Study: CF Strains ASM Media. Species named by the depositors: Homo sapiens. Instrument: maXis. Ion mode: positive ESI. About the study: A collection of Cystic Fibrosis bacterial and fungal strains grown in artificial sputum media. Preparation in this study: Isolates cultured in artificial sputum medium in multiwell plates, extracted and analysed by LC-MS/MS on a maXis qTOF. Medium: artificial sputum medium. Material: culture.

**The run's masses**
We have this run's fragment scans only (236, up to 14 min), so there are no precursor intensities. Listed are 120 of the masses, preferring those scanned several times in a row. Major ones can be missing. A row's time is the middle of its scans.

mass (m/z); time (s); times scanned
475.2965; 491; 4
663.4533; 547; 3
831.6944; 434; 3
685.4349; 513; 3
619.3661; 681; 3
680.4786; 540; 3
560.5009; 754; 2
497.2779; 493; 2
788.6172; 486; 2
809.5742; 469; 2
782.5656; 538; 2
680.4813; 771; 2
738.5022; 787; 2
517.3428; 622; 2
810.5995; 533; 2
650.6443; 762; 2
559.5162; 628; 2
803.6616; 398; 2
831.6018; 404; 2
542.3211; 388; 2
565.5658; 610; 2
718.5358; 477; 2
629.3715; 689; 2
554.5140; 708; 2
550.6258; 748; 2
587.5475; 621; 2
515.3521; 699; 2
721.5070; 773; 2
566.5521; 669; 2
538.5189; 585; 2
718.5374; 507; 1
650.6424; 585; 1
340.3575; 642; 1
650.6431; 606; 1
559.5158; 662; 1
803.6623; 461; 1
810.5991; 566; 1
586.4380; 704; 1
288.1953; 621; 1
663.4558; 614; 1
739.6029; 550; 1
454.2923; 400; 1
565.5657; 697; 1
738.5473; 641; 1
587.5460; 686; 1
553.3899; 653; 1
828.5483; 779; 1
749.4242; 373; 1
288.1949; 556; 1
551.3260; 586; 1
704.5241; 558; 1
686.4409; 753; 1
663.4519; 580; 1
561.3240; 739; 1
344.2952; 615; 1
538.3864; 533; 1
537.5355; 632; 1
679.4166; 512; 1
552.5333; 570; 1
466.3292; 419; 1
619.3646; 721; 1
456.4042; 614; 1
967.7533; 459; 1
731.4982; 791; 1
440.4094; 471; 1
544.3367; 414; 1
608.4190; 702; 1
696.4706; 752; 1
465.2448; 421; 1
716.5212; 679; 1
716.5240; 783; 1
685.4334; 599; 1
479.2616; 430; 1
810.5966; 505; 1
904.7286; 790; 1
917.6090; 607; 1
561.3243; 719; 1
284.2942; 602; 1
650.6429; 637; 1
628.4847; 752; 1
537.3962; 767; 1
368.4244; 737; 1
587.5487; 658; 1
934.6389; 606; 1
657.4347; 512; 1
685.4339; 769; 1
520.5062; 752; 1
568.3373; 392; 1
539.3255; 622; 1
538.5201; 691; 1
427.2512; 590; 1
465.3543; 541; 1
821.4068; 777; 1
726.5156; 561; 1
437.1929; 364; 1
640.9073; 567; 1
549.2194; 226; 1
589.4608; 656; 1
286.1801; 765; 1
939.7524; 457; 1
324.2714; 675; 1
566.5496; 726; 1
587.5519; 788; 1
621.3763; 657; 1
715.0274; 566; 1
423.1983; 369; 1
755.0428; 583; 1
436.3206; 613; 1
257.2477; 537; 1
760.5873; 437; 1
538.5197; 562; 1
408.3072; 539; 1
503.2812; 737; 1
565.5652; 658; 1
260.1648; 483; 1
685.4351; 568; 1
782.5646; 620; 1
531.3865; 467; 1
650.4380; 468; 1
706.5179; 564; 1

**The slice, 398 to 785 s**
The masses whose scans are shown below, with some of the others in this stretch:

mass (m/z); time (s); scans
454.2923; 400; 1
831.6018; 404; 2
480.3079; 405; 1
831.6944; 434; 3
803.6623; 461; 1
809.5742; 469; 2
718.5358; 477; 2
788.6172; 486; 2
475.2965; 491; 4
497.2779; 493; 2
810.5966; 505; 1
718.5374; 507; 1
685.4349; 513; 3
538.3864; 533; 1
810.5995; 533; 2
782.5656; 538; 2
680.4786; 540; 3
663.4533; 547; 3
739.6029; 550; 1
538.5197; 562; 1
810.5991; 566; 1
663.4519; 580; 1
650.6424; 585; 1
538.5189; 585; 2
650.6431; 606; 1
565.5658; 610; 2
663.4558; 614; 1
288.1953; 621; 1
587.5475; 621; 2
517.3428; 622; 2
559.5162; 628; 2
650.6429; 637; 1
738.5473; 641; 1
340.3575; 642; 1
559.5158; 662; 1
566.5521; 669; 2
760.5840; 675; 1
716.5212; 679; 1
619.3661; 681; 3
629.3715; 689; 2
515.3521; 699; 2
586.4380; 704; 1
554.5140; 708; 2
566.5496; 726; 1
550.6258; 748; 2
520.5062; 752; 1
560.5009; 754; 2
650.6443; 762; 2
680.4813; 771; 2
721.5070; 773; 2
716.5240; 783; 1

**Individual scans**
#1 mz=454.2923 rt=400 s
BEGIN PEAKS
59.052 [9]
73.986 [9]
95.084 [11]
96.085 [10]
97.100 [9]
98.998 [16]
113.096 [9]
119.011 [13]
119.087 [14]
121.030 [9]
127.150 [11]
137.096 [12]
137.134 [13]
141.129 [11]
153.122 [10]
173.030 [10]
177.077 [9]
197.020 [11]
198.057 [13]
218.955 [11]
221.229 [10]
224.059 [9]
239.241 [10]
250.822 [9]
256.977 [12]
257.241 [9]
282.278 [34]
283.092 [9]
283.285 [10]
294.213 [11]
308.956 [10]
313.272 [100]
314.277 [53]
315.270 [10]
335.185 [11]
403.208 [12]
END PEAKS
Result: Assigned ions: 313.272 C19H37O3+, 282.278 C18H36NO+, 137.134 C10H17+, 119.087 C9H11+. LPE 16:0, C21H44NO7P, [M+H]+; lysophosphatidylethanolamine by its class-specific fragments.

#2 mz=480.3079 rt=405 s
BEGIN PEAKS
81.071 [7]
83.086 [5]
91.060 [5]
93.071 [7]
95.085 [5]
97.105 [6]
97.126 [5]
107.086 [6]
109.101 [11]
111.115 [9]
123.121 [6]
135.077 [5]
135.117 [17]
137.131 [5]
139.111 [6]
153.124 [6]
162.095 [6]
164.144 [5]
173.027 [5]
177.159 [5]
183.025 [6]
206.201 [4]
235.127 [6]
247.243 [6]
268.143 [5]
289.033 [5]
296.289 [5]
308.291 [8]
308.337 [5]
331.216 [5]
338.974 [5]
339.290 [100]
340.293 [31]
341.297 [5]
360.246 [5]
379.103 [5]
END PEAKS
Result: Fragment formulas: 339.290 C21H39O3+, 247.243 C18H31+, 139.111 C9H15O+, 135.117 C10H15+, 109.101 C8H13+, 93.071 C7H9+. [M+H]+ of LPE 18:1, C23H46NO7P (rule-based lipid annotation).

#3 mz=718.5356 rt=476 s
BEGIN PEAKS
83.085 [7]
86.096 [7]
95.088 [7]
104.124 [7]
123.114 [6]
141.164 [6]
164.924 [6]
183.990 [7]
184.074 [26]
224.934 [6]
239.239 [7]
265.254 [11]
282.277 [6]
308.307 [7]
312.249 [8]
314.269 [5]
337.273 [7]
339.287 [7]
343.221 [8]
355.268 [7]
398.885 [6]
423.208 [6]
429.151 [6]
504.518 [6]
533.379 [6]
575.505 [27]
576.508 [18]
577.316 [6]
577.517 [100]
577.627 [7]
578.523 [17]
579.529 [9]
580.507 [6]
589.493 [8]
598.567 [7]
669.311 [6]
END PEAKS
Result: Fragment formulas: 577.517 C37H69O4+, 576.508 C33H71NO4P+, 575.505 C37H67O4+, 265.254 C18H33O+. Composition C39H77NO8P+; not identified further. Estimated probability 0.97. Likely class: Glycerophospholipids.

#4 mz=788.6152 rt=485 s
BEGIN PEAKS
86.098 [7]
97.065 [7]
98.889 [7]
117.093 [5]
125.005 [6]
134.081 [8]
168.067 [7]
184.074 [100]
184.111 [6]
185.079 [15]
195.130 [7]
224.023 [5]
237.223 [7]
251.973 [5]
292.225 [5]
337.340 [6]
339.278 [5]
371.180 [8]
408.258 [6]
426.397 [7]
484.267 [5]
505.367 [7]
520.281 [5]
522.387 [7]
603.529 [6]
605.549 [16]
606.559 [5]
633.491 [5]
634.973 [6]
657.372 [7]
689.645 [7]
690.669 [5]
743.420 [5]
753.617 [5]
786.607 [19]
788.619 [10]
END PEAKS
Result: Assigned product ions: 605.549 C39H73O4+, 184.074 C5H15NO4P+, 134.081 C5H12NO3+. phosphatidylcholine; PC 36:1; C44H86NO8P; [M+H]+. Sum composition; the individual chains are not resolved.

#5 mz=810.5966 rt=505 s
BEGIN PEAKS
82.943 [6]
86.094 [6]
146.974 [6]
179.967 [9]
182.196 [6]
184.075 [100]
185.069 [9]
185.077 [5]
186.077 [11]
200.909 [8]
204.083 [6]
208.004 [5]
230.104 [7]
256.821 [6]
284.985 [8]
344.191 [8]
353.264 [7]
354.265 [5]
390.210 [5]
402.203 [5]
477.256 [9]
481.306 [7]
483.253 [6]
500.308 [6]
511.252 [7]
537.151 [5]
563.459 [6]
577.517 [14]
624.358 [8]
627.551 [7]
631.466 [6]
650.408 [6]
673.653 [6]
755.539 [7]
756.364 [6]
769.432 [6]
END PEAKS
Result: Peaks explained: 673.653 C45H85O3+, 631.466 C35H68O7P+, 577.517 C37H69O4+, 563.459 C35H64O3P+, 481.306 C27H46O5P+, 230.104 C10H16NO5+. Lipid: PC 38:4 (C46H84NO8P, [M+H]+).

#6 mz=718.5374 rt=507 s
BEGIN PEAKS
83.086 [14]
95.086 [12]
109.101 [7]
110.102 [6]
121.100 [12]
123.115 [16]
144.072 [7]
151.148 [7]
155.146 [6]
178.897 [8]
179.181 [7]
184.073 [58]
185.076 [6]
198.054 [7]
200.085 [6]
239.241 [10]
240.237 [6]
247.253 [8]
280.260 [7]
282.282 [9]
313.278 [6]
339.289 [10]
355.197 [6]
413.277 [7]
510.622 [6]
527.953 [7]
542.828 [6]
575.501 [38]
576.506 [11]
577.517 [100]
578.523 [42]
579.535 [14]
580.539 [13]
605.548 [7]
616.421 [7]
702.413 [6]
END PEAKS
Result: Assigned ions: 579.535 C37H71O4+, 577.517 C37H69O4+, 575.501 C37H67O4+, 184.073 C5H15NO4P+, 95.086 C7H11+, 83.086 C6H11+. Composition C39H77NO8P+; not identified further. Estimated probability 0.99.

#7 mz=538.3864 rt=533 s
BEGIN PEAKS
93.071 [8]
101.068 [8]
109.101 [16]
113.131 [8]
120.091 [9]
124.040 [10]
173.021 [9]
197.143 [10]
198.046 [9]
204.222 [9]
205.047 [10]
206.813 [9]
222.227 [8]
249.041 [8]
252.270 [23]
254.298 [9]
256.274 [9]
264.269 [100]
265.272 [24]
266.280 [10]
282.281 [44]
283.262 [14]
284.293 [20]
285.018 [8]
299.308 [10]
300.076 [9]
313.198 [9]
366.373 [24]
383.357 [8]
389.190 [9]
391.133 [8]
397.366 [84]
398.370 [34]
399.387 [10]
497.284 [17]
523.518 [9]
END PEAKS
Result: lysophosphatidylethanolamine; LPE 22:0; C27H56NO7P; [M+H]+.

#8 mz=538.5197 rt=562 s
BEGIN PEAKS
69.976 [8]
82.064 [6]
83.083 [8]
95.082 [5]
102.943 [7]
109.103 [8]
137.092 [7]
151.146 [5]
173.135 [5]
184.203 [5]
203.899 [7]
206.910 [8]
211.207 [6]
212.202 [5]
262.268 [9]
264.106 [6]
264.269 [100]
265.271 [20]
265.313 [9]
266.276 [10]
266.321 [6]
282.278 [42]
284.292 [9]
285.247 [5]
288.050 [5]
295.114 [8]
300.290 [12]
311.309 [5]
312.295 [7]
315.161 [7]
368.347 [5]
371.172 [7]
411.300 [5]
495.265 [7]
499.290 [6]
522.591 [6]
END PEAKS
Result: Fragment formulas: 300.290 C18H38NO2+, 282.278 C18H36NO+, 264.269 C18H34N+. Fragments are those of a ceramide. Mass fits Cer 18:1;O2/16:0, C34H67NO3, as [M+H]+.

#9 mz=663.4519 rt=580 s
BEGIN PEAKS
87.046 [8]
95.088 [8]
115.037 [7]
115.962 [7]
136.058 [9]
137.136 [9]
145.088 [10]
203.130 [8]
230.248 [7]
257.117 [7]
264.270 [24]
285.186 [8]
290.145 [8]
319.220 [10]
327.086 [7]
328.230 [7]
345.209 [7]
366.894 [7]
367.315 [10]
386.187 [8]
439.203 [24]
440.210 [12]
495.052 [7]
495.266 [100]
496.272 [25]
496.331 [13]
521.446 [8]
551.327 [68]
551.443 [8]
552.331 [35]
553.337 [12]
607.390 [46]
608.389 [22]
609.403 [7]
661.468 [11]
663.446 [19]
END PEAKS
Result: [M+H]+ of C42H63O4P. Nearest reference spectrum Tris(2,4-di-tert-butylphenyl)phosphate, CC(C)(C)c1ccc(OP(=O)(Oc2ccc(C(C)(C)C)cc2C(C)(C)C)Oc2ccc(C(C)(C)C)cc2C(C)(C)C)c(C(C)(C)C)c1; the fit is partial, so an isomer is as likely.

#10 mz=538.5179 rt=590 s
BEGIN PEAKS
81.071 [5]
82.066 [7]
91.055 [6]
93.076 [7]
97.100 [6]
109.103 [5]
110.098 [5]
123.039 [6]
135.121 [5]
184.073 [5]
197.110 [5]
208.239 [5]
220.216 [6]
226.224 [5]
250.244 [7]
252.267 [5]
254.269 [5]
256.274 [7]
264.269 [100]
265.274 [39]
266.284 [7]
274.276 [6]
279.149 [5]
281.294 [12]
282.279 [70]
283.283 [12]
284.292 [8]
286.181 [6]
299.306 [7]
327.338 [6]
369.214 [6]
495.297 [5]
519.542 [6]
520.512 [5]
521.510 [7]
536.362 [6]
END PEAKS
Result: Fragments: 284.292 C18H38NO+, 282.279 C18H36NO+, 264.269 C18H34N+. Lipid: Cer 18:1;O2/16:0 (C34H67NO3, [M+H]+).

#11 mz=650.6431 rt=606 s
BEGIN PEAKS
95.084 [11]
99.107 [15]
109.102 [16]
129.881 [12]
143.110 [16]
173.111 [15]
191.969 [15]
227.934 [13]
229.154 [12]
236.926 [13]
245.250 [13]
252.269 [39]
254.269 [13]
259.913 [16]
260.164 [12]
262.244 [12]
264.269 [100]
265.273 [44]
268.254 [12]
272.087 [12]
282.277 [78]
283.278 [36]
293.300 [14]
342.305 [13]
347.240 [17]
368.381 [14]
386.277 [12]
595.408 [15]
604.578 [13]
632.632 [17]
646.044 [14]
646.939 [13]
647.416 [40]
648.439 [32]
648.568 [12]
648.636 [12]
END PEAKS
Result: Assigned ions: 632.632 C42H82NO2+, 282.277 C18H36NO+, 264.269 C18H34N+, 252.269 C17H34N+, 109.102 C8H13+. ceramide; Cer 18:1;O2/24:0; C42H83NO3; [M+H]+.

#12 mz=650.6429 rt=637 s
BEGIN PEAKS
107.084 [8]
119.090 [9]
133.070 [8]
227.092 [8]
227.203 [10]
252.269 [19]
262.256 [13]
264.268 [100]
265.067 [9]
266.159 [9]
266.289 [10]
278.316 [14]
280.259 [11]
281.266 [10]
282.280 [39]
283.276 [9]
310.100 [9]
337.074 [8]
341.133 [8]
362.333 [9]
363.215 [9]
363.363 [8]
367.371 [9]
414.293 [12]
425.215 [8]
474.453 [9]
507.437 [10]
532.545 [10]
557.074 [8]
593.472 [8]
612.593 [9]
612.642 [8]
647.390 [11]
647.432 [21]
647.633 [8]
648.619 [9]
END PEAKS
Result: Level 3: Cer 18:1;O2/24:0 | C42H83NO3 | [M+H]+.

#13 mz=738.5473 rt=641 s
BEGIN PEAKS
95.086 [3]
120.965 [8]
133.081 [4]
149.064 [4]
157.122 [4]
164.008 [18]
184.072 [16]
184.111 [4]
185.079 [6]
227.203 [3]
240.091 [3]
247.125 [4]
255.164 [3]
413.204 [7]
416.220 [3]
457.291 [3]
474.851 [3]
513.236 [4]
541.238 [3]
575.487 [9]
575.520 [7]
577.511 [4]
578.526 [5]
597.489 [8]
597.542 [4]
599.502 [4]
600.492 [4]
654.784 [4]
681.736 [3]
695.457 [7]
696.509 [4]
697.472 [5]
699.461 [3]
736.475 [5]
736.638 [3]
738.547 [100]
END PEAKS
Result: Peaks explained: 599.502 C39H67O4+, 184.072 C5H15NO4P+, 157.122 C9H17O2+, 95.086 C7H11+. ether phosphatidylcholine; PC O-34:5; C42H76NO7P; [M+H]+. Sum composition; the individual chains are not resolved.

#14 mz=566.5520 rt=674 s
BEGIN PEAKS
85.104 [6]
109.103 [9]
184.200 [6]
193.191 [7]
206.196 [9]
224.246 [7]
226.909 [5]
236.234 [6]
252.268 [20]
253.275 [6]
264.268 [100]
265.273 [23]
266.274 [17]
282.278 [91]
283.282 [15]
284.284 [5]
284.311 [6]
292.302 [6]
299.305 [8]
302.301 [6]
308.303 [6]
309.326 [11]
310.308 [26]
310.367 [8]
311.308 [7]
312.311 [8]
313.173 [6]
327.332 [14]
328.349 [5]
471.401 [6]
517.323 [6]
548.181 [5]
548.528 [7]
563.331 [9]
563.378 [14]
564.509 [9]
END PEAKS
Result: Assigned ions: 310.308 C20H40NO+, 292.302 C20H38N+, 282.278 C18H36NO+, 264.268 C18H34N+, 252.268 C17H34N+. Cer 18:1;O2/18:0, C36H71NO3, [M+H]+; ceramide by its class-specific fragments.

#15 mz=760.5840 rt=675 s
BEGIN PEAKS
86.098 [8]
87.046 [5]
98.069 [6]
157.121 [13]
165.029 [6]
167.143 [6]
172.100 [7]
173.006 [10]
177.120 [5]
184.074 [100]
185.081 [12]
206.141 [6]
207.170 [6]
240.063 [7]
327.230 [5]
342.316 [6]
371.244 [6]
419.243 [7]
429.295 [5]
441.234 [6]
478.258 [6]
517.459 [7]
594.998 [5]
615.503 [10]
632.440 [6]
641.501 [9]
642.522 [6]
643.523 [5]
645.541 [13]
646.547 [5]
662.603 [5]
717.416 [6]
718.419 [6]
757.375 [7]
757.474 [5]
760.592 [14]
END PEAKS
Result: Assigned ions: 184.074 C5H15NO4P+, 157.121 C9H17O2+. [M+H]+ of PC 34:1, C42H82NO8P (rule-based lipid annotation).

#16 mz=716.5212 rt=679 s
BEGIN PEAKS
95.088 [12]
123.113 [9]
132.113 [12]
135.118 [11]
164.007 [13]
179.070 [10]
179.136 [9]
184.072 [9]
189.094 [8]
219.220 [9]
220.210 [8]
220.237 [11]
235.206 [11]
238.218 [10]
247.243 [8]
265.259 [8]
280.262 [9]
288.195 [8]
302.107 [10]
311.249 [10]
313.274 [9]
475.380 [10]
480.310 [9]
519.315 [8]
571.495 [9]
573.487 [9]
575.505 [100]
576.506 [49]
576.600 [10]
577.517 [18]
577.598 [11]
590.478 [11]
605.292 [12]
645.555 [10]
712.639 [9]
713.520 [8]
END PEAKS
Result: Assigned ions: 590.478 C36H64NO5+, 577.517 C37H69O4+, 575.505 C37H67O4+, 135.118 C10H15+. Composition C39H75NO8P+; not identified further. Estimated probability 0.98.

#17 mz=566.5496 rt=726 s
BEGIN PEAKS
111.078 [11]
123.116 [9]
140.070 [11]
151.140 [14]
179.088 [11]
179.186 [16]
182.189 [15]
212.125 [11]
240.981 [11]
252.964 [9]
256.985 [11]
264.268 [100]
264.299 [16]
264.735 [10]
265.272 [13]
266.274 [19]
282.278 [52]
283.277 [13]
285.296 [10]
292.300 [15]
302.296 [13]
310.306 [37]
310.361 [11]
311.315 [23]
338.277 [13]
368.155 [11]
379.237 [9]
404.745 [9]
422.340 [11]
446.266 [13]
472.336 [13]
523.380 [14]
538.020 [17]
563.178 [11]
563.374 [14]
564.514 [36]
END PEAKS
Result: Assigned product ions: 282.278 C18H36NO+, 264.268 C18H34N+. Level 3: Cer 18:1;O2/18:0 | C36H71NO3 | [M+H]+.

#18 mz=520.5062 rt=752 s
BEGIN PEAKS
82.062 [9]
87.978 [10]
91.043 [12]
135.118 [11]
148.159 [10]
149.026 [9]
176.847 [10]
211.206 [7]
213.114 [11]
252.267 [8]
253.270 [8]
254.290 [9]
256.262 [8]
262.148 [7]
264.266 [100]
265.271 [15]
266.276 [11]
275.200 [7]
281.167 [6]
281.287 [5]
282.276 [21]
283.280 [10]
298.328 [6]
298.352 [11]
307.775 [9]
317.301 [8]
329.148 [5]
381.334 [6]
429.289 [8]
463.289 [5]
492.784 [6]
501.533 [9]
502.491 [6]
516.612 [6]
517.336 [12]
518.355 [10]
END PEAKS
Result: Assigned ions: 256.262 C16H34NO+, 252.267 C17H34N+, 211.206 C14H27O+, 135.118 C10H15+. Fragments are those of a ceramide. Mass fits Cer 18:1;O2/16:0, C34H67NO3, as [M+H-H2O]+.

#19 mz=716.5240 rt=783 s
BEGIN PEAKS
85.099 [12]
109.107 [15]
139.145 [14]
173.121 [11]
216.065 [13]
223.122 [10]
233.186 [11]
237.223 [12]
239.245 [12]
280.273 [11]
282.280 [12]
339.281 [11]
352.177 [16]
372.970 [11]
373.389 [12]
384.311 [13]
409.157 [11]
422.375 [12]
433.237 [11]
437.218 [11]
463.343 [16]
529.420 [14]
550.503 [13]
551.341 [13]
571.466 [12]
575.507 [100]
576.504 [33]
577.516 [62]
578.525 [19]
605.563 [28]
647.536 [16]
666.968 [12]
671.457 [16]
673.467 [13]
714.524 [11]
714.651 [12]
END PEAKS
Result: Assigned product ions: 577.516 C37H69O4+, 575.507 C37H67O4+, 550.503 C38H64NO+, 463.343 C28H47O5+, 384.311 C22H42NO4+, 237.223 C16H29O+. PE 34:2, C39H74NO8P, [M+H]+; phosphatidylethanolamine by its class-specific fragments.

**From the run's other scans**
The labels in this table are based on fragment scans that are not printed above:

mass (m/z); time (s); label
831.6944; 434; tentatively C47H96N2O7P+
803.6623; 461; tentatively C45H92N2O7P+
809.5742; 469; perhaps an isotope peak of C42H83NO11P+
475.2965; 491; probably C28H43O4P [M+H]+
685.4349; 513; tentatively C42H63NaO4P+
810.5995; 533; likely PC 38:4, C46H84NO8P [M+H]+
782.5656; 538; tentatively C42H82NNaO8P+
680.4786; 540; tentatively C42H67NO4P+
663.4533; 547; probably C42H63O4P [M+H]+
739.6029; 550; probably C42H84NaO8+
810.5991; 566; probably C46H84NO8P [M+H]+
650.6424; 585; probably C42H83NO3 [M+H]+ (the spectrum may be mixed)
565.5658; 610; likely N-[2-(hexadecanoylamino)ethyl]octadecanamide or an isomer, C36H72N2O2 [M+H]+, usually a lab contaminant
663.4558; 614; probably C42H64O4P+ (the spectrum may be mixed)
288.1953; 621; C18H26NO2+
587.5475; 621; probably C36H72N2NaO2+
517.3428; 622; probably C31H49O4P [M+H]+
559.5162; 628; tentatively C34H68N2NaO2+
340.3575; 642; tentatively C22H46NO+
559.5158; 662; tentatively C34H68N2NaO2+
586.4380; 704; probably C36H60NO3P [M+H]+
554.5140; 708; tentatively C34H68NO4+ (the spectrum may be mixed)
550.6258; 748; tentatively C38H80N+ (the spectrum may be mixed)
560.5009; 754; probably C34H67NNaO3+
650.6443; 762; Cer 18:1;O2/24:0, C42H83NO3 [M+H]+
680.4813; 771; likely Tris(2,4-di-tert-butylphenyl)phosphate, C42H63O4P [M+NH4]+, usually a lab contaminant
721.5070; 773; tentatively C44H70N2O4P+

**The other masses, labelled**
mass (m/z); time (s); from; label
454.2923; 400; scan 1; LPE 16:0, C21H44NO7P [M+H]+
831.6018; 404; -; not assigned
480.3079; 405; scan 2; LPE 18:1, C23H46NO7P [M+H]+
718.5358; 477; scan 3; C39H77NO8P+
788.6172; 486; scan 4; PC 36:1, C44H86NO8P [M+H]+
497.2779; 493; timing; probably [M+Na]+ of the molecule that gives 475.2965 (C28H43O4P)
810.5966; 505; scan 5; PC 38:4, C46H84NO8P [M+H]+
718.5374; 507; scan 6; C39H77NO8P+
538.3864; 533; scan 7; LPE 22:0, C27H56NO7P [M+H]+
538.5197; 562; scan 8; Cer 18:1;O2/16:0, C34H67NO3 [M+H]+
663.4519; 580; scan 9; tentatively Tris(2,4-di-tert-butylphenyl)phosphate or an isomer, C42H63O4P [M+H]+, usually a lab contaminant
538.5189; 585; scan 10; Cer 18:1;O2/16:0, C34H67NO3 [M+H]+
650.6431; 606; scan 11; Cer 18:1;O2/24:0, C42H83NO3 [M+H]+
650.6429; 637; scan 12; Cer 18:1;O2/24:0, C42H83NO3 [M+H]+
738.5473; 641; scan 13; PC O-34:5, C42H76NO7P [M+H]+
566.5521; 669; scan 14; Cer 18:1;O2/18:0, C36H71NO3 [M+H]+
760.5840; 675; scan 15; PC 34:1, C42H82NO8P [M+H]+
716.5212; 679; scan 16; C39H75NO8P+
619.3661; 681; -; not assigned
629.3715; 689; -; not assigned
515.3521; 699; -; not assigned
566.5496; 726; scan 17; Cer 18:1;O2/18:0, C36H71NO3 [M+H]+
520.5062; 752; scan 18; Cer 18:1;O2/16:0, C34H67NO3 [M+H-H2O]+
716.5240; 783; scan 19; PE 34:2, C39H74NO8P [M+H]+

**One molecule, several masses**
- At 491 s, 2 masses probably come from one molecule, C28H43O4P: 475.2965 [M+H]+ and 497.2779 [M+Na]+.